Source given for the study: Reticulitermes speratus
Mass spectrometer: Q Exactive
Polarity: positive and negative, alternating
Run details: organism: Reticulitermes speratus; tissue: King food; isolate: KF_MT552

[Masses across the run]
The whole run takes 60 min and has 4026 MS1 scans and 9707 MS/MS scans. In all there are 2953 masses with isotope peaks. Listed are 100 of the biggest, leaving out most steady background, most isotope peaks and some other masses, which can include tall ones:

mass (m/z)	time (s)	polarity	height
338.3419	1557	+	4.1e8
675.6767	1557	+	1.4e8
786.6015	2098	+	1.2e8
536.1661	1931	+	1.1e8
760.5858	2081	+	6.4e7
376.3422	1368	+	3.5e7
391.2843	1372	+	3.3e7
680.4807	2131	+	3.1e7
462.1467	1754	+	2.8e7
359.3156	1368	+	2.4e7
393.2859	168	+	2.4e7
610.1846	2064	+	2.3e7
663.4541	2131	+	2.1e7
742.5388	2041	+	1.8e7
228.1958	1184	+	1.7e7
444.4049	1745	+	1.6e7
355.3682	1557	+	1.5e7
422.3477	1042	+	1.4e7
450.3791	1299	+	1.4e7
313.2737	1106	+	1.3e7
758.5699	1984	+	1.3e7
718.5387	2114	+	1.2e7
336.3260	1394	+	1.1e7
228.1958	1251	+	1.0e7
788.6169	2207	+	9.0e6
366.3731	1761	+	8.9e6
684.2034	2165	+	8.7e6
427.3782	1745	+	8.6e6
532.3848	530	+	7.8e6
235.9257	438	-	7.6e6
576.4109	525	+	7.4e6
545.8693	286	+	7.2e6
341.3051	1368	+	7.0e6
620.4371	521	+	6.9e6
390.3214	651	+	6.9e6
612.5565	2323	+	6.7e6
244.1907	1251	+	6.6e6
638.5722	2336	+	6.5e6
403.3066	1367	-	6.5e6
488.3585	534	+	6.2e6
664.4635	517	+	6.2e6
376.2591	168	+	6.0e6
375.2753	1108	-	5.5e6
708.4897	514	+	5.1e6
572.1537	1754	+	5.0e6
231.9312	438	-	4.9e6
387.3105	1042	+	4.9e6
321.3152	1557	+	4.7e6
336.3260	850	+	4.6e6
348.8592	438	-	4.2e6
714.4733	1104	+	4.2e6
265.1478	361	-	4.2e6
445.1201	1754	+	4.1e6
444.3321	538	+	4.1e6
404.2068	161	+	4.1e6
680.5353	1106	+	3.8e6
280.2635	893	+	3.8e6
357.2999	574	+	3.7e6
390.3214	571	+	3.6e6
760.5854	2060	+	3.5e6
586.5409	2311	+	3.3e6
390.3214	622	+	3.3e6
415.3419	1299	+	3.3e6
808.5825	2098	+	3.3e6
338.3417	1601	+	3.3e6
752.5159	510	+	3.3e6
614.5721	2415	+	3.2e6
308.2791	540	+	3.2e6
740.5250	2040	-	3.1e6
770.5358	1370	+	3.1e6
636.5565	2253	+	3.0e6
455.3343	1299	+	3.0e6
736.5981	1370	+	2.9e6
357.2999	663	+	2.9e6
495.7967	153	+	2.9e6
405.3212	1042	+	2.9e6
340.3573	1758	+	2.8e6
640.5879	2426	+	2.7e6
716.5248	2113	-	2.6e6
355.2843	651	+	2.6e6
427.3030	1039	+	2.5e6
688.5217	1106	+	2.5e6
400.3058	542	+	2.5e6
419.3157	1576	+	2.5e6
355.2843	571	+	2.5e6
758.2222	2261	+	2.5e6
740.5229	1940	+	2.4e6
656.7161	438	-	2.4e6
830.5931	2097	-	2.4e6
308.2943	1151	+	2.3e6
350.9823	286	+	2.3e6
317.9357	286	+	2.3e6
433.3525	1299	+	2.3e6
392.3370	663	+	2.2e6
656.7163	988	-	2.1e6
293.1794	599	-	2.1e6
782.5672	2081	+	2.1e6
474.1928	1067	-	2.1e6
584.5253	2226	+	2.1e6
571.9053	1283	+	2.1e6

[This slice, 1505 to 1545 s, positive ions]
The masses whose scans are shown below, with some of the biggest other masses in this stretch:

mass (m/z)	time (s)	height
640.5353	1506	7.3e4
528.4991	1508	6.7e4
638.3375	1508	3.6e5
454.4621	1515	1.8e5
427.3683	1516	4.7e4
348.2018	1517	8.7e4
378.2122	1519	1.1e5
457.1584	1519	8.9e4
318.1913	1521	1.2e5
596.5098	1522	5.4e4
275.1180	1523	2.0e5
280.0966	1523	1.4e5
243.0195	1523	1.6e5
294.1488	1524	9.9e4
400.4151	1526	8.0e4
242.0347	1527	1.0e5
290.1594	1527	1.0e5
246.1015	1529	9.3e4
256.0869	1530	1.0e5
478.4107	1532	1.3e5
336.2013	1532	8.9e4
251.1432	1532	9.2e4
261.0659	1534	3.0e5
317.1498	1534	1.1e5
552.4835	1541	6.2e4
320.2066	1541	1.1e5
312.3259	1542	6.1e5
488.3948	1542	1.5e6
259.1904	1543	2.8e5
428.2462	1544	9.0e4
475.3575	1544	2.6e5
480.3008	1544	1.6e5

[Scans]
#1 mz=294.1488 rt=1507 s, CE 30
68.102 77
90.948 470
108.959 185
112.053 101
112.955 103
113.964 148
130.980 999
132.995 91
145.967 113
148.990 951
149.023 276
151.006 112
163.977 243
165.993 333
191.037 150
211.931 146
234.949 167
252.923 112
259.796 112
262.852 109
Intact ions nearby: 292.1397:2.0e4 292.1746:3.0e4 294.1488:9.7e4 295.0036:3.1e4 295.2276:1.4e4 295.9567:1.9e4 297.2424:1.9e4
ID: Likely iron adduct ion: FeC12H30O4+. (p = 0.76)

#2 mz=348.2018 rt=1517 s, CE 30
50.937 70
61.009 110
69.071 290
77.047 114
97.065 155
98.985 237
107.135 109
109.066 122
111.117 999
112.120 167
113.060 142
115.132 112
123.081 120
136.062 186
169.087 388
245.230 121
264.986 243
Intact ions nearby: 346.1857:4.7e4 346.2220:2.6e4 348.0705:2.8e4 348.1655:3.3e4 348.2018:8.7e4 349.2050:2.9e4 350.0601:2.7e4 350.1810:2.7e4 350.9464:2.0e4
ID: Ion formula probably C16H30NO7+. The call may need more than this one scan. (p = 0.57).
Peak assignments: 69.071 = C5H9+ | 97.065 = C6H9O+ | 109.066 = C7H9O+ | 111.117 = C8H15+ | 113.060 = C6H9O2+ | 123.081 = C8H11O+ | 169.087 = C9H13O3+ (loss of C7H17NO4)

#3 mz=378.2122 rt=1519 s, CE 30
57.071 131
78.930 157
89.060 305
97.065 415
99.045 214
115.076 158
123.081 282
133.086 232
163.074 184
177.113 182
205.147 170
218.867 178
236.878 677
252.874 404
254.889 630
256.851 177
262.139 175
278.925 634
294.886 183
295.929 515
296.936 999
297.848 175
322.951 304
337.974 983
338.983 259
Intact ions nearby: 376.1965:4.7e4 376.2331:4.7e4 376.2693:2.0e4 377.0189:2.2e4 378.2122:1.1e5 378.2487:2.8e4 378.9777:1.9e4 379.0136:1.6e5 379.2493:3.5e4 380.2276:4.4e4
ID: Unassigned.

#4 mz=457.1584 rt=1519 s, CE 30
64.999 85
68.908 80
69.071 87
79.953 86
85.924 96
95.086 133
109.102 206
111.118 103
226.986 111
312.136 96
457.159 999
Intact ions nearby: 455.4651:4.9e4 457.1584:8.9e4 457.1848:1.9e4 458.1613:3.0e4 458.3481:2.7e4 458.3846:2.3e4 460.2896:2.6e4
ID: C21H26N2NaO8+; most likely C21H26N2O8 as [M+Na]+. No structure assigned. (p = 0.88). Likely class: Benzene and substituted derivatives. This ion alone may not settle the call.
Peak assignments: 64.999 = C2H2NaO+ | 69.071 = C5H9+ | 95.086 = C7H11+ | 109.102 = C8H13+ | 111.118 = C8H15+ | 457.159 = precursor

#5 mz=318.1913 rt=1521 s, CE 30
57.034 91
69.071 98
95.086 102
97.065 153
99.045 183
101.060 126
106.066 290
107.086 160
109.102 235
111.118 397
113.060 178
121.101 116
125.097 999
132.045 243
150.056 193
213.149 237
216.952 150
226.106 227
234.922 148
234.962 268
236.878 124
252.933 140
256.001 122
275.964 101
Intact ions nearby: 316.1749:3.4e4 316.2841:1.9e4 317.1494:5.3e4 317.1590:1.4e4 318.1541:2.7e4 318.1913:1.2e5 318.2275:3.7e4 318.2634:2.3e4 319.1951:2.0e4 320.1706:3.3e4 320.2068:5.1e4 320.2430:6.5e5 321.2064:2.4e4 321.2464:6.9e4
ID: Ion formula probably C15H28NO6+. (p = 0.78).
Peak assignments: 57.034 = C3H5O+ | 69.071 = C5H9+ | 95.086 = C7H11+ | 97.065 = C6H9O+ | 99.045 = C5H7O2+ | 101.060 = C5H9O2+ | 107.086 = C8H11+ | 109.102 = C8H13+ | 111.118 = C8H15+ | 113.060 = C6H9O2+ | 121.101 = C9H13+ (loss of C6H15NO6) | 125.097 = C8H13O+ (loss of C7H15NO5) | 150.056 = C8H8NO2+ | 213.149 = C12H21O3+ (loss of C3H7NO3)

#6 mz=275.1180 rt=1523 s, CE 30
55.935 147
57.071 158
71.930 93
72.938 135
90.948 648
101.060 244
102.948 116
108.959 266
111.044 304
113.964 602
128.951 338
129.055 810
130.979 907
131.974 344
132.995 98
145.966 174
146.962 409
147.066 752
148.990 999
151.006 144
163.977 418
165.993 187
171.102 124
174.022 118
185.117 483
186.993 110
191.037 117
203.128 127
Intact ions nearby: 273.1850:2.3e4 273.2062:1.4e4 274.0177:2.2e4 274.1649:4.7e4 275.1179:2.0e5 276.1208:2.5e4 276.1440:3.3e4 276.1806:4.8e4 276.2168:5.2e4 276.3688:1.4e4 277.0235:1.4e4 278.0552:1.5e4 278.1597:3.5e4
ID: Likely iron adduct ion: FeC11H25NO3+. (p = 0.91)

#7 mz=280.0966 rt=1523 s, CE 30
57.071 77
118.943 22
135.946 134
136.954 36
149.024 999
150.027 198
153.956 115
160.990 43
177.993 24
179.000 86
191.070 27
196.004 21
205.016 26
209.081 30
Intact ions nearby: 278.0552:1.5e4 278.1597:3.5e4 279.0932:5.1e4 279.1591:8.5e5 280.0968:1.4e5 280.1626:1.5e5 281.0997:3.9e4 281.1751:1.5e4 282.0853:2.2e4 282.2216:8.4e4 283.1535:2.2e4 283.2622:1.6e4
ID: Formula candidates: C17H14NO3+ 0.46. The spectrum may be mixed.

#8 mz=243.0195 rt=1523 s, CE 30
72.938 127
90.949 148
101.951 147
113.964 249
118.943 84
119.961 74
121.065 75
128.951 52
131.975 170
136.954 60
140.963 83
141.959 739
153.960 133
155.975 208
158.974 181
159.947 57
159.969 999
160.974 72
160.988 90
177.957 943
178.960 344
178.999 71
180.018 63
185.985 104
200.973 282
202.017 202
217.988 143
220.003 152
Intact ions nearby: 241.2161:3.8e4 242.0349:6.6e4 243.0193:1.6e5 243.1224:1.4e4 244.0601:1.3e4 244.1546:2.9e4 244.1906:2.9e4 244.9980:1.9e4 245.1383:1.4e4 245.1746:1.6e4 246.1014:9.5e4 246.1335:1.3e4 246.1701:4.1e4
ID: Reads as inorganic or metal-containing ion. (p = 0.80)

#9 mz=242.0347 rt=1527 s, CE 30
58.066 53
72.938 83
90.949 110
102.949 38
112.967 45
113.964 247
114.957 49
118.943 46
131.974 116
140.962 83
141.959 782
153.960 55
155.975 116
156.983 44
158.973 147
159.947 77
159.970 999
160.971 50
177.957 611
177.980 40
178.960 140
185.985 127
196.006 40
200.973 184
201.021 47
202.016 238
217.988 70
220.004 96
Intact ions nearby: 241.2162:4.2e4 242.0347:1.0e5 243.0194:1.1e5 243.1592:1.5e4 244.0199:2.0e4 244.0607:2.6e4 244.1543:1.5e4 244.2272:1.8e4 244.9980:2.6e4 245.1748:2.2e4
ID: Reads as inorganic or metal-containing ion. (p = 0.80)

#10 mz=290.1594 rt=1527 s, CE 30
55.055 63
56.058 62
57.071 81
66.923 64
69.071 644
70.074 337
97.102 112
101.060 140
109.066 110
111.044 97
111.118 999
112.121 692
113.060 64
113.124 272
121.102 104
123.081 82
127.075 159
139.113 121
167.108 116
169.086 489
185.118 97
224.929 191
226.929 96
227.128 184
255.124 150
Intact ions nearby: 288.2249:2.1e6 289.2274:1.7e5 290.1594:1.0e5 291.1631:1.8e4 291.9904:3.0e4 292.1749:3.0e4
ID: Ion formula probably C13H24NO6+. (p = 0.64).
Peak assignments: 55.055 = C4H7+ | 57.071 = C4H9+ | 69.071 = C5H9+ | 97.102 = C7H13+ (loss of C6H11NO6) | 101.060 = C5H9O2+ (loss of C8H15NO4) | 109.066 = C7H9O+ (loss of C6H15NO5) | 111.044 = C6H7O2+ (loss of C7H17NO4) | 111.118 = C8H15+ (loss of C5H9NO6) | 113.060 = C6H9O2+ (loss of C7H15NO4) | 121.102 = C9H13+ (loss of C4H11NO6) | 123.081 = C8H11O+ (loss of C5H13NO5) | 127.075 = C7H11O2+ (loss of C6H13NO4) | 139.113 = C9H15O+ (loss of C4H9NO5) | 167.108 = C10H15O2+ (loss of C3H9NO4) | 169.086 = C9H13O3+ (loss of C4H11NO3) | 185.118 = C10H17O3+ (loss of C3H7NO3) | 227.128 = C12H19O4+ (loss of CH5NO2) | 255.124 = C13H19O5+ (loss of H2O + NH3)

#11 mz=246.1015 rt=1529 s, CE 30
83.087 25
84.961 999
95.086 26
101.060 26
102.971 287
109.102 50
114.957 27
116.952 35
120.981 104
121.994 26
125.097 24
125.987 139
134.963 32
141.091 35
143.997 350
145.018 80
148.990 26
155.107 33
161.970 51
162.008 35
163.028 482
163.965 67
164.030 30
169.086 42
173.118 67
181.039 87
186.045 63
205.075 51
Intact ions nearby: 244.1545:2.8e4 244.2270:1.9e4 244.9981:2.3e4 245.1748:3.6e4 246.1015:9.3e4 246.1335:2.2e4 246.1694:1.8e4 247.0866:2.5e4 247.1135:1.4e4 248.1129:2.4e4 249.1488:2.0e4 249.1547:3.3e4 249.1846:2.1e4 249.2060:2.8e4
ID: Likely calcium adduct ion: CaC9H20NO4+. (p = 0.85)

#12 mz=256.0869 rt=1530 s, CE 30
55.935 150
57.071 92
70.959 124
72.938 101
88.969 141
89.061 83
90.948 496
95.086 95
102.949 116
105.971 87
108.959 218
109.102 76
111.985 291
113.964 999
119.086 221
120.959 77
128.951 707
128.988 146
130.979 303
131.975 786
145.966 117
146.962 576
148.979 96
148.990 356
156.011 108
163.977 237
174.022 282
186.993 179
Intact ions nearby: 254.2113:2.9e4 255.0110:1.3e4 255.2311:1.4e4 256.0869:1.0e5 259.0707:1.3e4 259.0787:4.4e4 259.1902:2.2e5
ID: Likely iron adduct ion: FeC10H20N2O2+. (p = 0.95)

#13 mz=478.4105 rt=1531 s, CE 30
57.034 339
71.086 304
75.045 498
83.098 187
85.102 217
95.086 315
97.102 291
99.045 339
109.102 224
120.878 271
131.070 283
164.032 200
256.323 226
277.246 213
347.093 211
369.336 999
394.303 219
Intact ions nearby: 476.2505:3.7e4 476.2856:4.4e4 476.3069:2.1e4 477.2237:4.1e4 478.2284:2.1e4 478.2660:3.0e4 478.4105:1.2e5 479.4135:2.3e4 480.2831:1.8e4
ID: No annotation.

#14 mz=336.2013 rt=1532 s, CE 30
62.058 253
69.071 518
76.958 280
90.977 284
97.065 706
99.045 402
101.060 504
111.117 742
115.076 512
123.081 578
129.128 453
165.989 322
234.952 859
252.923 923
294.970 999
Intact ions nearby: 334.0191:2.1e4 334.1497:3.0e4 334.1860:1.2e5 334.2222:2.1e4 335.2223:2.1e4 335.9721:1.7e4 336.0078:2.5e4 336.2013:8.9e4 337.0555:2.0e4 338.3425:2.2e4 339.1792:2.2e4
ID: Ion formula probably C15H30NO7+. This ion alone may not settle the call. (p = 0.51).
Peak assignments: 69.071 = C5H9+ | 97.065 = C6H9O+ | 99.045 = C5H7O2+ | 101.060 = C5H9O2+ | 111.117 = C8H15+ | 115.076 = C6H11O2+ | 123.081 = C8H11O+ | 129.128 = C8H17O+

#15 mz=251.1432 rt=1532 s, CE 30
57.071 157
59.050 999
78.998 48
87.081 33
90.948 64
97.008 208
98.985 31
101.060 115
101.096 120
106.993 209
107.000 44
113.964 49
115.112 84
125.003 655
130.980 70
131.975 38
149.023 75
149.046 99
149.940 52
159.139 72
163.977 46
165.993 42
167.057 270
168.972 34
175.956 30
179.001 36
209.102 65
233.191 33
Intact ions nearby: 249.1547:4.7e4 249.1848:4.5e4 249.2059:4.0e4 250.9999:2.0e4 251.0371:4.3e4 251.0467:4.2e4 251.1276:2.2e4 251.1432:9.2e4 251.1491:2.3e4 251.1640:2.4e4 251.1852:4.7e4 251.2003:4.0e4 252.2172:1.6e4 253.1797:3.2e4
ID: Unknown. The spectrum may be mixed.

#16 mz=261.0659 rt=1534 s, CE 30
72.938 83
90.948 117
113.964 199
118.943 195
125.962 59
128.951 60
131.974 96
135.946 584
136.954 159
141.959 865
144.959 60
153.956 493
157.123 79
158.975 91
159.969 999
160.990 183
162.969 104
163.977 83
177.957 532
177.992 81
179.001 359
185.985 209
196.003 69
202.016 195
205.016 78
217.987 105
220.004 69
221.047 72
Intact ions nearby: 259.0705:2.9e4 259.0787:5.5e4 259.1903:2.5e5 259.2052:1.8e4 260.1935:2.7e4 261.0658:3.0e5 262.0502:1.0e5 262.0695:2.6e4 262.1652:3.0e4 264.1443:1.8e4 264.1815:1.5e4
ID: Likely iron adduct ion: FeC9H19NO4+. (p = 0.83)

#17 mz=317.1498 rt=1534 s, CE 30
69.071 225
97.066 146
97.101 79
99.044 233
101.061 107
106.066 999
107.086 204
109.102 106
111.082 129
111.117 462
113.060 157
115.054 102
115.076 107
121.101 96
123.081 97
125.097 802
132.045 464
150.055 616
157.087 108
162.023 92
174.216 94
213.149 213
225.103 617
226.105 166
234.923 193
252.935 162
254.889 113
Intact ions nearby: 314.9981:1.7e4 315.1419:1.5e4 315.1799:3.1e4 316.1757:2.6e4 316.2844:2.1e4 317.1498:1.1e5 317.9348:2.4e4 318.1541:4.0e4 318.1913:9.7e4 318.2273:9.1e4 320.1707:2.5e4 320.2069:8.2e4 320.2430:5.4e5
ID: Formula candidates: C17H21N2O4+ 0.75. The first would be C17H20N2O4 as [M+H]+. If C17H21N2O4+: assigned ions: 225.103 C14H13N2O+, 157.087 C8H13O3+, 150.055 C8H8NO2+, 132.045 C8H6NO+, 125.097 C8H13O+, 123.081 C8H11O+, 121.101 C9H13+, 115.076 C6H11O2+, 115.054 C9H7+, 113.060 C6H9O2+, 111.117 C8H15+, 111.082 C7H11O+, 109.102 C8H13+, 107.086 C8H11+, 106.066 C7H8N+, 101.061 C5H9O2+, 99.044 C5H7O2+, 97.101 C7H13+, 97.066 C6H9O+, 69.071 C5H9+.

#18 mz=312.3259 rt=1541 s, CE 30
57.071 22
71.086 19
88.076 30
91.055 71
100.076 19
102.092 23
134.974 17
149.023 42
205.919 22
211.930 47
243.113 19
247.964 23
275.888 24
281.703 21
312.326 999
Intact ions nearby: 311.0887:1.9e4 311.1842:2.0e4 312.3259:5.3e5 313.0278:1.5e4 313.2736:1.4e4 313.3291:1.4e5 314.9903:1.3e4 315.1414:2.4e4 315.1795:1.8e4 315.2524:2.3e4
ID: Unknown.

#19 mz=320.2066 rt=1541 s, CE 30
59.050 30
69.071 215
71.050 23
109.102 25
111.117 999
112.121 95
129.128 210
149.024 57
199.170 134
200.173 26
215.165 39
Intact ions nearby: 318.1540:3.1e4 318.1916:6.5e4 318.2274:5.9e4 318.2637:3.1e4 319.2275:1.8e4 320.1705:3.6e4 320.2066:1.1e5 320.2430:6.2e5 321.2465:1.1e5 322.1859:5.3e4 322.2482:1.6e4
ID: C15H30NO6+; most likely C15H26O6 as [M+NH4]+. No structure assigned. (p = 0.78) The spectrum may be mixed.
Peak assignments: 69.071 = C5H9+ | 111.117 = C8H15+ | 129.128 = C8H17O+ (loss of C7H13NO5) | 149.024 = C8H5O3+ | 199.170 = C12H23O2+ (loss of C3H7NO4)

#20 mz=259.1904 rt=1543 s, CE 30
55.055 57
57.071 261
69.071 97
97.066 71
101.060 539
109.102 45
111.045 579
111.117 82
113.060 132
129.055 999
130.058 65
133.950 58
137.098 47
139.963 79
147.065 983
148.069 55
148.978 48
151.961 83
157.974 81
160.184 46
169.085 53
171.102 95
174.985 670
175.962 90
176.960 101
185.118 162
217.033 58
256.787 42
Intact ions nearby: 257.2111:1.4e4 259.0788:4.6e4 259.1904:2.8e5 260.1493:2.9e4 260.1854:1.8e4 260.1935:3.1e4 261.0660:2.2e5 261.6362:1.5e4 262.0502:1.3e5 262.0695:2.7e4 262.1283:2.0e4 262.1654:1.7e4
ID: C14H27O4+; most likely C14H26O4 as [M+H]+. No structure assigned. (p = 0.97).
Peak assignments: 55.055 = C4H7+ | 57.071 = C4H9+ | 69.071 = C5H9+ (loss of C9H18O4) | 97.066 = C6H9O+ (loss of C8H18O3) | 101.060 = C5H9O2+ (loss of C9H18O2) | 109.102 = C8H13+ (loss of C6H14O4) | 111.045 = C6H7O2+ | 111.117 = C8H15+ (loss of C6H12O4) | 113.060 = C6H9O2+ (loss of C8H18O2) | 129.055 = C6H9O3+ (loss of C8H18O) | 147.065 = C6H11O4+ (loss of C8H16) | 171.102 = C9H15O3+ (loss of C5H12O) | 185.118 = C10H17O3+ (loss of C4H10O)

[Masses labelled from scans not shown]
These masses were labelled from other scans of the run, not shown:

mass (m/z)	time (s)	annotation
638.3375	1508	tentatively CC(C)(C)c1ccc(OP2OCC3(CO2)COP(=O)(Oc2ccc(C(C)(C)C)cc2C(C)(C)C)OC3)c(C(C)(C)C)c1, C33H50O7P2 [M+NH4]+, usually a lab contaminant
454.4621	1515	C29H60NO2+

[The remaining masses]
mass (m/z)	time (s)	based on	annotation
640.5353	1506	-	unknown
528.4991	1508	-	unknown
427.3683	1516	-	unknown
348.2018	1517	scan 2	tentatively C16H30NO7+
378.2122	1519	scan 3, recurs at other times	unknown (perhaps background, or a peak's tail)
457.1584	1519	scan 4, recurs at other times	probably C21H26N2O8 [M+Na]+ (perhaps background, or a peak's tail)
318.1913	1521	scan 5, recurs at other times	tentatively C15H28NO6+ (perhaps background, or a peak's tail)
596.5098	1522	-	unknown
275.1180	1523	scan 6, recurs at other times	probably an iron adduct ion (perhaps background, or a peak's tail)
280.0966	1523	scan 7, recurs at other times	unknown (perhaps background, or a peak's tail)
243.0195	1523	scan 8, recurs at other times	probably an inorganic or metal-containing ion (perhaps background, or a peak's tail)
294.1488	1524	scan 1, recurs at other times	probably an iron adduct ion (perhaps background, or a peak's tail)
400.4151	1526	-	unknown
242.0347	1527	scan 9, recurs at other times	probably an inorganic or metal-containing ion (perhaps background, or a peak's tail)
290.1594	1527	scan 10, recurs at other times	tentatively C13H24NO6+ (perhaps background, or a peak's tail)
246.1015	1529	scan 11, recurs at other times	probably a calcium adduct ion (perhaps background, or a peak's tail)
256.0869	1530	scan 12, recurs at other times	probably an iron adduct ion (perhaps background, or a peak's tail)
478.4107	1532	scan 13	unknown
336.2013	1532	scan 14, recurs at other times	tentatively C15H30NO7+ (perhaps background, or a peak's tail)
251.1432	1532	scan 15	unknown
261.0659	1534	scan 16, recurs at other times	probably an iron adduct ion (perhaps background, or a peak's tail)
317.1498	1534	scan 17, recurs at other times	unknown (perhaps background, or a peak's tail)
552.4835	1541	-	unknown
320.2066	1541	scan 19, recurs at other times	probably C15H26O6 [M+NH4]+ (the spectrum may be mixed) (perhaps background, or a peak's tail)
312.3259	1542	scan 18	unknown
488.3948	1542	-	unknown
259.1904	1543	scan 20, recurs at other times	probably C14H26O4 [M+H]+ (perhaps background, or a peak's tail)
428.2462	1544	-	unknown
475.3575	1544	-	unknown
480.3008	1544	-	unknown